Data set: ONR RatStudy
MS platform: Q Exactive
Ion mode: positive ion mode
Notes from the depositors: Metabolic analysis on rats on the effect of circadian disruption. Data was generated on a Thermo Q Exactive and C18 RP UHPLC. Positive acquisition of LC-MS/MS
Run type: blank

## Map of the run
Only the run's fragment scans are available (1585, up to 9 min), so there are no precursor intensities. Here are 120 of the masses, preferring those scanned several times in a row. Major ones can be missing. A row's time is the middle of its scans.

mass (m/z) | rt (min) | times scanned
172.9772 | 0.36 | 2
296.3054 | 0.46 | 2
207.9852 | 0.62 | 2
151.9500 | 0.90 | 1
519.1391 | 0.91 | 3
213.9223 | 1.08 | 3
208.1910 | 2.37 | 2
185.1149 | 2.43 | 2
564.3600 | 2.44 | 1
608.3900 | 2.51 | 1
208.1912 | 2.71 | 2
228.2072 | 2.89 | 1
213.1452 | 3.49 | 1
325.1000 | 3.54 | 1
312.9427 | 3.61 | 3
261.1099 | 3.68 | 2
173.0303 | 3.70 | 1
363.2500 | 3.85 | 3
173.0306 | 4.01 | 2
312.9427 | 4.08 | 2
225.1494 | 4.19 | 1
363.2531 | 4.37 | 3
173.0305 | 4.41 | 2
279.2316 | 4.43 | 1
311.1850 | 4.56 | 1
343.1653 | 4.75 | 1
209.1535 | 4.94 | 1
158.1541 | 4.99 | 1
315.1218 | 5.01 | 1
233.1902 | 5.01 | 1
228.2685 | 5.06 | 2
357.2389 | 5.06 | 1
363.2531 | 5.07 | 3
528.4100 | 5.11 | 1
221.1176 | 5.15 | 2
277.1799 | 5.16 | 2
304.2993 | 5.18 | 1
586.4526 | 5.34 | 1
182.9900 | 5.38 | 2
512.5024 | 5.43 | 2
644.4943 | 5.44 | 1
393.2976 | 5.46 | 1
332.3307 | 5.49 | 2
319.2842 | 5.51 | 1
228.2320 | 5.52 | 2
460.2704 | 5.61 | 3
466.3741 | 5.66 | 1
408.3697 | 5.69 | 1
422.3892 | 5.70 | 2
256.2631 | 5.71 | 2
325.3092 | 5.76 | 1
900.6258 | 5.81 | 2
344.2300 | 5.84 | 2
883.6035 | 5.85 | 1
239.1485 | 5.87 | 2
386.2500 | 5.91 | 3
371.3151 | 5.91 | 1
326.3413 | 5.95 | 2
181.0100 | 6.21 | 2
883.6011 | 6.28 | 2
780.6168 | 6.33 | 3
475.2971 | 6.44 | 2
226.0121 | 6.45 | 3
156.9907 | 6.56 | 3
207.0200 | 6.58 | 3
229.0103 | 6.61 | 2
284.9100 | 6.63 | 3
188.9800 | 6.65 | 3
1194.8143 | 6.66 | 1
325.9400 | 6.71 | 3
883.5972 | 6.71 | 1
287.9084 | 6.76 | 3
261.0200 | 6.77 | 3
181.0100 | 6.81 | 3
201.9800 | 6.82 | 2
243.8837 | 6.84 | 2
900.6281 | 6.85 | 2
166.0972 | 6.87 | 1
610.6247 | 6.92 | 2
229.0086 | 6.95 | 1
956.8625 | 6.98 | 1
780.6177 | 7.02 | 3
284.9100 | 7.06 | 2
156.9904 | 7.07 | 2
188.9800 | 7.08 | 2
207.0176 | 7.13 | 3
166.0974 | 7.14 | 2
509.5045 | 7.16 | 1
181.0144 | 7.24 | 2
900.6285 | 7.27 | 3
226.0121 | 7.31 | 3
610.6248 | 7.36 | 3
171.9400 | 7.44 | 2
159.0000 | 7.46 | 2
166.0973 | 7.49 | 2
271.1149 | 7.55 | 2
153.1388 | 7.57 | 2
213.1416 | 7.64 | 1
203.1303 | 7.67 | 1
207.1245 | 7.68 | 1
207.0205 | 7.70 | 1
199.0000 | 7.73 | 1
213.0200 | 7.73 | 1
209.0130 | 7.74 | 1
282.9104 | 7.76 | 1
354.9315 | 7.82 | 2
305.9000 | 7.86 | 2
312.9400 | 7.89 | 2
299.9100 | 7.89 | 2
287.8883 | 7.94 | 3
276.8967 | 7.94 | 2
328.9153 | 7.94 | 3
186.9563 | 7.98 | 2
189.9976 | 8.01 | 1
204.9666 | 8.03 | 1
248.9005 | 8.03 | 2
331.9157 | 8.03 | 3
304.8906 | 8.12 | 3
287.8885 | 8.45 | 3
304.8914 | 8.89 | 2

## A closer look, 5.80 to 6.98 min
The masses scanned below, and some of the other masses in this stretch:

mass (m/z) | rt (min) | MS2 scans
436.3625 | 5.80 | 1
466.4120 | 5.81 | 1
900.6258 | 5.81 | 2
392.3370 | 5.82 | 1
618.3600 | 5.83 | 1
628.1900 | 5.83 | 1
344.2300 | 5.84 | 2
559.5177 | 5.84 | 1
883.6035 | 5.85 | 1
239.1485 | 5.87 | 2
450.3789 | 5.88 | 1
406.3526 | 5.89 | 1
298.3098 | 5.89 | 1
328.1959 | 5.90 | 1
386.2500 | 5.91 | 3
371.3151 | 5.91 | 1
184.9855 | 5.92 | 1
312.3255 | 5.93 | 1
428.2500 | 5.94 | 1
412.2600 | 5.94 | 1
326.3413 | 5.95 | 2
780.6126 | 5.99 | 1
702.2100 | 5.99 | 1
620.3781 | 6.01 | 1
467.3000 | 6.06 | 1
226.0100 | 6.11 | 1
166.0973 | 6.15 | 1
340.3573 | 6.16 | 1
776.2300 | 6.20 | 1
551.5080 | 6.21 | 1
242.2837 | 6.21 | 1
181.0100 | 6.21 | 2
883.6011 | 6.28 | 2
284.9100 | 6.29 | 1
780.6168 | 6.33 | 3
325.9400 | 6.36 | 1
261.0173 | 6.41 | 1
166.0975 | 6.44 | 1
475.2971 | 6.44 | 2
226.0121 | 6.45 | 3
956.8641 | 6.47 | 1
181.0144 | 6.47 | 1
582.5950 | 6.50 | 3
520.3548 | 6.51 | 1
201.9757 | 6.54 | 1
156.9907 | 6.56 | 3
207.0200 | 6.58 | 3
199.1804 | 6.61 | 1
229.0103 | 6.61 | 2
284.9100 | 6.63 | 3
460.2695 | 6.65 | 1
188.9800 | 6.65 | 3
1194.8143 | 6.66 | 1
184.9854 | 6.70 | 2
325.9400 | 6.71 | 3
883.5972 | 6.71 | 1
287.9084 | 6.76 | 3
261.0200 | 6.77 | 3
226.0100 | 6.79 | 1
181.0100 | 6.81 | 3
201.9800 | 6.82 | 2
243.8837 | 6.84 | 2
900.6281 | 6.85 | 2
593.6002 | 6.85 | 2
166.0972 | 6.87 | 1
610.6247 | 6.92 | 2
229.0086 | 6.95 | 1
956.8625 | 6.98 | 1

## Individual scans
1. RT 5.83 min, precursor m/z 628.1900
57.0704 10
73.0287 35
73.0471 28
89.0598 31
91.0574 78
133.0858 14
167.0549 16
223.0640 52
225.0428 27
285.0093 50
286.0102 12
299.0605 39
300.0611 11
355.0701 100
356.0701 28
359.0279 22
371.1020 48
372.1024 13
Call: Likely siloxane background ion. (p = 0.95)

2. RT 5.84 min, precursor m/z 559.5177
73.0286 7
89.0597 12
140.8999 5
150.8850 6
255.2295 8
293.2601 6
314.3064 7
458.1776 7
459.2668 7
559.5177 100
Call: Tentatively N-[2-(hexadecanoylamino)ethyl]hexadecanamide, CCCCCCCCCCCCCCCC(=O)NCCNC(=O)CCCCCCCCCCCCCCC or a related isomer (C34H68N2O2, [M+Na]+). Another ion of the same compound would help confirm this. (p = 0.63).
Peak formulas, by exact mass:
559.5177 = C34H68N2NaO2+ (precursor)
314.3064 = C19H40NO2+
293.2601 = C18H33N2O+
255.2295 = C16H31O2+
73.0286 = C3H5O2+

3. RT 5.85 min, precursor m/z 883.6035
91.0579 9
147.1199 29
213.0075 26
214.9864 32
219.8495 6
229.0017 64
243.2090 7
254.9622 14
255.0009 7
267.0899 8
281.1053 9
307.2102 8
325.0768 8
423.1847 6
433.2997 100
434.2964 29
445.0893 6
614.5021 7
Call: Best ion formula, uncertain: C54H84NaO8+. Another ion of the same compound would help confirm this. Much of the strong signal is not assigned to this ion.

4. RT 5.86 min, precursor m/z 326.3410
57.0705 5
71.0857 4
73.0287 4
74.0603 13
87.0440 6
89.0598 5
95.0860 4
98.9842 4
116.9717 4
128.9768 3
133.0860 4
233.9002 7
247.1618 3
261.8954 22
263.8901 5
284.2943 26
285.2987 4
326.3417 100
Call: [M+H]+ of C21H43NO; probably amylamine-C16:0, CCCCCCCCCCCCCCCC(=O)NCCCCC or a near isomer.

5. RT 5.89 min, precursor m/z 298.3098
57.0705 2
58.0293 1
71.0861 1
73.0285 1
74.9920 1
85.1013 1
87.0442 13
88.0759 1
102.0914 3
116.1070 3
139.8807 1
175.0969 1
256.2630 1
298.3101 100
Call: Likely formula C19H39NO ([M+H]+, ion C19H40NO+).

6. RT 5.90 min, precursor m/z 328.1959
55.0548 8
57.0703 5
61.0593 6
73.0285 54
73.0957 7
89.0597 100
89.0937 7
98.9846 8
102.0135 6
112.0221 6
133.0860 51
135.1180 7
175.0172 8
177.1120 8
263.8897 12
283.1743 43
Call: Likely O=COCCOCCOCCOCCOCCOCCO (C13H26O8, [M+NH4]+). (p = 0.73).
Ranked candidates for C13H26O8 [M+NH4]+:
0.73 O=COCCOCCOCCOCCOCCOCCO
0.27 none of these
Peak formulas, by exact mass:
283.1743 = C12H27O7+
177.1120 = C8H17O4+ (*CCOCCOCCOCCO)
135.1180 = C10H15+
133.0860 = C6H13O3+ (*CCOCCOCCO)
89.0597 = C4H9O2+ (*CCOCCO)
73.0285 = C3H5O2+
57.0703 = C4H9+
55.0548 = C4H7+

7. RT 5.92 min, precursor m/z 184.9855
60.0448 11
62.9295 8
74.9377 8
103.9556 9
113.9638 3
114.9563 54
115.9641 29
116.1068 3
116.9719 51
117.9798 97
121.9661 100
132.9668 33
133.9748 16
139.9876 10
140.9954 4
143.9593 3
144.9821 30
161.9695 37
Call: Likely inorganic or metal-containing ion. (p = 0.80)

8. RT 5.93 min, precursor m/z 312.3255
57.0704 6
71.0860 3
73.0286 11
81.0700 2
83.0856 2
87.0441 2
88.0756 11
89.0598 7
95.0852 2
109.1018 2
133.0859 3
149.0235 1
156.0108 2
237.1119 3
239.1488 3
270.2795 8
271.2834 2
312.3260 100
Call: Best ion formula, uncertain: C20H42NO+. A better scan would help confirm this. (p = 0.89).
Ranked candidates for C20H41NO [M+H]+:
0.10 4-hexadecylmorpholine, CCCCCCCCCCCCCCCCN1CCOCC1
0.03 Icosanamide, CCCCCCCCCCCCCCCCCCCC(N)=O
0.87 none of these
Peak formulas, by exact mass:
312.3260 = C20H42NO+ (precursor)
270.2795 = C17H36NO+
109.1018 = C8H13+
95.0852 = C7H11+
88.0756 = C4H10NO+
83.0856 = C6H11+
81.0700 = C6H9+
71.0860 = C5H11+
57.0704 = C4H9+

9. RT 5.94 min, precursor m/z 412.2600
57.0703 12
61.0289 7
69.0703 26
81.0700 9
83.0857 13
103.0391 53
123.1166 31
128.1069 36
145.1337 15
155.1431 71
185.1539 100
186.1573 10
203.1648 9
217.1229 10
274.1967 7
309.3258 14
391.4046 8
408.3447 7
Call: By mass alone: 103.0391 C4H7O3+, 83.0857 C6H11+, 81.0700 C6H9+, 69.0703 C5H9+, 61.0289 C2H5O2+, 57.0703 C4H9+. Tentative formulas, best first: C24H34N3O3+, score 0.22.

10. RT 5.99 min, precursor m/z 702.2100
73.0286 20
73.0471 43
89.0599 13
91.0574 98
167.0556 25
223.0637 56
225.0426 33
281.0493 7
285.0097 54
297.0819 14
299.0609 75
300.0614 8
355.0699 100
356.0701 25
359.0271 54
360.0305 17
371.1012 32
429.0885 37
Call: Likely siloxane background ion. (p = 0.95)

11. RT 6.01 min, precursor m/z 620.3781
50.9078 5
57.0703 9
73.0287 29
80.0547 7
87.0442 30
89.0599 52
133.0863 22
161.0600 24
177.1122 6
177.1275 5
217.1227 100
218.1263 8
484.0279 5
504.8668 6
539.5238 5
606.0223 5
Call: By mass alone: 89.0599 C4H9O2+, 87.0442 C4H7O2+, 73.0287 C3H5O2+, 57.0703 C4H9+. Possible markers: 89.0599 (polyethylene glycol unit). Tentative formulas, best first: C34H54NO9+, score 0.10.

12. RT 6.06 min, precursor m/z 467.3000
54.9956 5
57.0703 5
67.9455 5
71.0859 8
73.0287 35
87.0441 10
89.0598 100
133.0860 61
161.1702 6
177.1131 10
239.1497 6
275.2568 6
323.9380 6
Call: By mass alone: 89.0598 C4H9O2+, 87.0441 C4H7O2+, 73.0287 C3H5O2+, 71.0859 C5H11+, 57.0703 C4H9+. Possible markers: 89.0598 (polyethylene glycol unit). Tentative formulas, best first: C26H43O7+, score 0.47.

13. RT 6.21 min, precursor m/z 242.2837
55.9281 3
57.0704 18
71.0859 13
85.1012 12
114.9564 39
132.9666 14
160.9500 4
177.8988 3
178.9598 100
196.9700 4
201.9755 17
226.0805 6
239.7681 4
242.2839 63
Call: Composition C16H36N+; not identified further. Much of the strong signal is not assigned to this ion.

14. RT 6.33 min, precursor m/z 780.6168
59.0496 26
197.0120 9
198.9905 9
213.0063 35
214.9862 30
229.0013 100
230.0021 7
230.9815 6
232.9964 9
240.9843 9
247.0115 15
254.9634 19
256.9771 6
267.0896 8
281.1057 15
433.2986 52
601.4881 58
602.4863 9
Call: By mass alone: 59.0496 C3H7O+.

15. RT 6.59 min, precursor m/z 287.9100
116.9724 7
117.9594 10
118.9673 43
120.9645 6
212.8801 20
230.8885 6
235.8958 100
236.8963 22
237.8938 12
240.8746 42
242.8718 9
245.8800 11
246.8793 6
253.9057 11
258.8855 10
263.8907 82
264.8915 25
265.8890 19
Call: Likely inorganic or metal-containing ion. (p = 0.80)

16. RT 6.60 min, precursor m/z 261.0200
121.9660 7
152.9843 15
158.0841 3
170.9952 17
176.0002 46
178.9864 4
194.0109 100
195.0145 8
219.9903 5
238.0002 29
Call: Tentative formulas, best first: C8H9N2O6S+, score 0.09.

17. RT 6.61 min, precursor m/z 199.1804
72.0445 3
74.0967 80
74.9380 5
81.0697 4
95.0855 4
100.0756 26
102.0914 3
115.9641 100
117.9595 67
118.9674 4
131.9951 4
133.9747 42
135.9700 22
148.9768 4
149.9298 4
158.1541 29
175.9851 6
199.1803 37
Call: Likely formula C11H22N2O ([M+H]+, ion C11H23N2O+). Much of the strong signal is not assigned to this ion.

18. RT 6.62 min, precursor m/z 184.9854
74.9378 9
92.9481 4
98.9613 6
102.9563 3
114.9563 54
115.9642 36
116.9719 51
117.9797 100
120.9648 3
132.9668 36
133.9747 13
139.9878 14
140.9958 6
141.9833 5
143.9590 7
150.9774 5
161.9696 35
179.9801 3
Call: Likely inorganic or metal-containing ion. (p = 0.80)

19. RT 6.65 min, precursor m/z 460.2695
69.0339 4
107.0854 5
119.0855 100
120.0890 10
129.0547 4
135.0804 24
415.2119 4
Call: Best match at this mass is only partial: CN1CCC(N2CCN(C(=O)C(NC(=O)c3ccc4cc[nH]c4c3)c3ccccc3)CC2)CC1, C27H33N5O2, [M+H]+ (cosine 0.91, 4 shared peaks).

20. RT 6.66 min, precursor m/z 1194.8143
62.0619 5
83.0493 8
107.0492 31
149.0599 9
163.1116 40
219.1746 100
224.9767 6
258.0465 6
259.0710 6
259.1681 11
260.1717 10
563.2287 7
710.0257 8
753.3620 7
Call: Likely Antioxidant 1010, CC(C)(C)c1cc(CCC(=O)OCC(COC(=O)CCc2cc(C(C)(C)C)c(O)c(C(C)(C)C)c2)(COC(=O)CCc2cc(C(C)(C)C)c(O)c(C(C)(C)C)c2)COC(=O)CCc2cc(C(C)(C)C)c(O)c(C(C)(C)C)c2)cc(C(C)(C)C)c1O (C73H108O12, [M+NH4]+). (p = 0.88).
Ranked candidates for C73H108O12 [M+NH4]+:
0.88 Antioxidant 1010, CC(C)(C)c1cc(CCC(=O)OCC(COC(=O)CCc2cc(C(C)(C)C)c(O)c(C(C)(C)C)c2)(COC(=O)CCc2cc(C(C)(C)C)c(O)c(C(C)(C)C)c2)COC(=O)CCc2cc(C(C)(C)C)c(O)c(C(C)(C)C)c2)cc(C(C)(C)C)c1O
0.12 none of these
Peak formulas, by exact mass:
753.3620 = C45H53O10+
259.1681 = C17H23O2+
258.0465 = C6H12NO10+
219.1746 = C15H23O+ (*Cc1cc(C(C)(C)C)c(O)c(C(C)(C)C)c1)
163.1116 = C11H15O+
149.0599 = C9H9O2+
107.0492 = C7H7O+ hydroxybenzyl
83.0493 = C5H7O+

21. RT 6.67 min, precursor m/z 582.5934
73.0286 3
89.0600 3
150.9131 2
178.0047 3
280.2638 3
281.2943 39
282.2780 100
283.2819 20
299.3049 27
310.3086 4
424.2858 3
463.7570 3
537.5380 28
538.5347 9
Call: Best ion formula, uncertain: C36H76N3O2+. (p = 0.58).
Ranked candidates for C36H72N2O2 [M+NH4]+:
0.16 N-[2-(hexadecanoylamino)ethyl]octadecanamide, CCCCCCCCCCCCCCCCCC(=O)NCCNC(=O)CCCCCCCCCCCCCCC
0.84 none of these
Peak formulas, by exact mass:
538.5347 = C33H68N3O2+
537.5380 = C34H69N2O2+
310.3086 = C20H40NO+
299.3049 = C18H39N2O+
282.2780 = C18H36NO+
281.2943 = C18H37N2+

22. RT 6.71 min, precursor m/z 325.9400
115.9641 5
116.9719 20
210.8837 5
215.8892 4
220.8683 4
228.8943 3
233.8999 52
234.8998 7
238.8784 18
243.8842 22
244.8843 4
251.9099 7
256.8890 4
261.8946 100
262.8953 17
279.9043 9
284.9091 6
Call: Likely inorganic or metal-containing ion. (p = 0.80)

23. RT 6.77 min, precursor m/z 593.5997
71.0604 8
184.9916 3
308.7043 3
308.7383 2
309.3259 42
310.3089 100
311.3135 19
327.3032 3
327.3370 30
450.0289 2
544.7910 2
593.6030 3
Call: [M+H]+ of C38H76N2O2; probably CCCCCCCCCCCCCCCCCC(=O)NCCNC(=O)CCCCCCCCCCCCCCCCC or a near isomer. (p = 0.75).
Peak formulas, by exact mass:
593.6030 = C38H77N2O2+ (precursor)
327.3370 = C20H43N2O+
310.3089 = C20H40NO+
309.3259 = C20H41N2+
71.0604 = C3H7N2+

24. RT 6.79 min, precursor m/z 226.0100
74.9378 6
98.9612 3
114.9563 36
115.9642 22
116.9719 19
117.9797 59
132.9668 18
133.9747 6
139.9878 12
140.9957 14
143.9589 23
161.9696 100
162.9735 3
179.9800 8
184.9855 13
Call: Likely inorganic or metal-containing ion. (p = 0.80)

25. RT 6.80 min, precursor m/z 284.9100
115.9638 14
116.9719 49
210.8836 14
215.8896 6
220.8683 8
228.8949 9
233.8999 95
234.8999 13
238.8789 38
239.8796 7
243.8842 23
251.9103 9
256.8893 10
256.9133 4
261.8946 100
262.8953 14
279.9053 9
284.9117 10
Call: Likely inorganic or metal-containing ion. (p = 0.80)

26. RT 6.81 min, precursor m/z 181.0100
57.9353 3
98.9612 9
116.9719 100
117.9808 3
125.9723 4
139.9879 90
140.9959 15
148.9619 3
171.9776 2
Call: Likely inorganic or metal-containing ion. (p = 0.80)

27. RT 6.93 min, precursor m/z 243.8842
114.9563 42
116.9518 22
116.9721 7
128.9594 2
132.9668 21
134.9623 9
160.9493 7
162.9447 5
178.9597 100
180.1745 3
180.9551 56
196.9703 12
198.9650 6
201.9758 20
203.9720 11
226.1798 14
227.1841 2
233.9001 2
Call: Likely inorganic or metal-containing ion. (p = 0.80)

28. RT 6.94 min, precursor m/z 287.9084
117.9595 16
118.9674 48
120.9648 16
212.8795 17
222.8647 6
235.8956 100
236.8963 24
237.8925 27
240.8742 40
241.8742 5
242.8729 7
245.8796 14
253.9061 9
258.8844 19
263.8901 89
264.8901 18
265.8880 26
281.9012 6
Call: Likely inorganic or metal-containing ion. (p = 0.80)

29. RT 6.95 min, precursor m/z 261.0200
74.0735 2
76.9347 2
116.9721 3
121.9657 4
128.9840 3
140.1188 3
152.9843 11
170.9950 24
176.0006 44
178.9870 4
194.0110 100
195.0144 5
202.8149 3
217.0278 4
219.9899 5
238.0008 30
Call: Likely iron adduct ion: FeC12H13O3+. A better scan would help confirm this. (p = 0.71)

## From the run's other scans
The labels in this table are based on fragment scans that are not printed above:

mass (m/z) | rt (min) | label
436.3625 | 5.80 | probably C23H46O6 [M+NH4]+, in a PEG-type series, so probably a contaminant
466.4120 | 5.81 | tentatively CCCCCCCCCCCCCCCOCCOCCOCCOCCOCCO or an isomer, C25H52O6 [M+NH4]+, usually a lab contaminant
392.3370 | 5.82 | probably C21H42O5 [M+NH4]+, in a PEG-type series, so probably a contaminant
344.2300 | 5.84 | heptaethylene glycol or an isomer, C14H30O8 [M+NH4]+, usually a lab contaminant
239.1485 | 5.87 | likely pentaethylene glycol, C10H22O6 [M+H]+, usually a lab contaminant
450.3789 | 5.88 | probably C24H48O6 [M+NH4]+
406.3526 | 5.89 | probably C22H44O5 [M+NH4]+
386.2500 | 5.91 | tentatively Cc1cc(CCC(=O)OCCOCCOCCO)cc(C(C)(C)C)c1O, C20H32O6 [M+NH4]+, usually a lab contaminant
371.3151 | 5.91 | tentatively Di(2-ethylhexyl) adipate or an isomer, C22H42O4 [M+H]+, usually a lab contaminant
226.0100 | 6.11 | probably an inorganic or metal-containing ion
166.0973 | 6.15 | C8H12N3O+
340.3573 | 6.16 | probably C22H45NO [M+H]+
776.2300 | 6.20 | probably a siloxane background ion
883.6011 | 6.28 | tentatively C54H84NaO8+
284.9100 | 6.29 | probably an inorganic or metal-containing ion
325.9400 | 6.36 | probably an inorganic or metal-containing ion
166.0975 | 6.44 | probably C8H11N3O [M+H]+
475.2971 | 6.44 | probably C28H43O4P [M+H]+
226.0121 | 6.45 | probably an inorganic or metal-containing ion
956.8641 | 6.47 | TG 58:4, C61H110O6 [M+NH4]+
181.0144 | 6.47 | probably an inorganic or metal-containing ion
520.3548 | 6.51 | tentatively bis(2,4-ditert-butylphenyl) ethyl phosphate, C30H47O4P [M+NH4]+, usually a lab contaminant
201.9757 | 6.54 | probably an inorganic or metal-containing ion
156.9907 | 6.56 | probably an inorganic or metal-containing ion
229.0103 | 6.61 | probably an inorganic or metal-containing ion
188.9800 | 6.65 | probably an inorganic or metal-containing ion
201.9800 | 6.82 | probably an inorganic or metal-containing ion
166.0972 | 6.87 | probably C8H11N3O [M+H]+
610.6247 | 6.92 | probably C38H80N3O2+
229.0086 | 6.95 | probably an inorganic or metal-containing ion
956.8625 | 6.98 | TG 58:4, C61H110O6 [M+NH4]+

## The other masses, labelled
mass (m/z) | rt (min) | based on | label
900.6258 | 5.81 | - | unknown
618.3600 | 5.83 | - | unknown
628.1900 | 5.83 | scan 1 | probably a siloxane background ion
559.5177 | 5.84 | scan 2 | tentatively N-[2-(hexadecanoylamino)ethyl]hexadecanamide or an isomer, C34H68N2O2 [M+Na]+, usually a lab contaminant
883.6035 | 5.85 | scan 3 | tentatively C54H84NaO8+ (the spectrum may be mixed)
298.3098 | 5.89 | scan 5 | probably C19H39NO [M+H]+
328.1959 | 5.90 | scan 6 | likely O=COCCOCCOCCOCCOCCOCCO, C13H26O8 [M+NH4]+, usually a lab contaminant
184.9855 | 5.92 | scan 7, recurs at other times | probably an inorganic or metal-containing ion (perhaps background, or a peak's tail)
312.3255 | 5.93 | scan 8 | tentatively C20H42NO+
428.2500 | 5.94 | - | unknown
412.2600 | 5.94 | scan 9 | unknown
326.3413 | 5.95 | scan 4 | likely amylamine-C16:0 or an isomer, C21H43NO [M+H]+, usually a lab contaminant
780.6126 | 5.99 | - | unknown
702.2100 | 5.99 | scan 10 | probably a siloxane background ion
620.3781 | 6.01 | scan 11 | unknown
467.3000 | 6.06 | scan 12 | unknown
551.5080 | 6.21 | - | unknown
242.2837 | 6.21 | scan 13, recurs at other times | probably C16H36N+ (the spectrum may be mixed) (perhaps background, or a peak's tail)
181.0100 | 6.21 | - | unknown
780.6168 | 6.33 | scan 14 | unknown
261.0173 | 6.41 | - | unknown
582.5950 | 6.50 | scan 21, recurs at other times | tentatively C36H76N3O2+ (perhaps background, or a peak's tail)
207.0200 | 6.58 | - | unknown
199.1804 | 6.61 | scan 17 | probably C11H22N2O [M+H]+ (the spectrum may be mixed)
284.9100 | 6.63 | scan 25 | probably an inorganic or metal-containing ion
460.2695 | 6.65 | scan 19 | unknown
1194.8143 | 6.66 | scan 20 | likely Antioxidant 1010, C73H108O12 [M+NH4]+, usually a lab contaminant
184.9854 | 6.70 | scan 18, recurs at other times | probably an inorganic or metal-containing ion (perhaps background, or a peak's tail)
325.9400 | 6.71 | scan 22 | probably an inorganic or metal-containing ion
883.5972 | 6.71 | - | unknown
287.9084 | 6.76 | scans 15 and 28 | probably an inorganic or metal-containing ion
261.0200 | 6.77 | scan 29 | probably an iron adduct ion
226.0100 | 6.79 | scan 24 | probably an inorganic or metal-containing ion
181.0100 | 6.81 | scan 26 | probably an inorganic or metal-containing ion
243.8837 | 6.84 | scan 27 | probably an inorganic or metal-containing ion
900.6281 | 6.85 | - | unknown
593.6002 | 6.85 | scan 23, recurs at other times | likely CCCCCCCCCCCCCCCCCC(=O)NCCNC(=O)CCCCCCCCCCCCCCCCC or an isomer, C38H76N2O2 [M+H]+, usually a lab contaminant (perhaps background, or a peak's tail)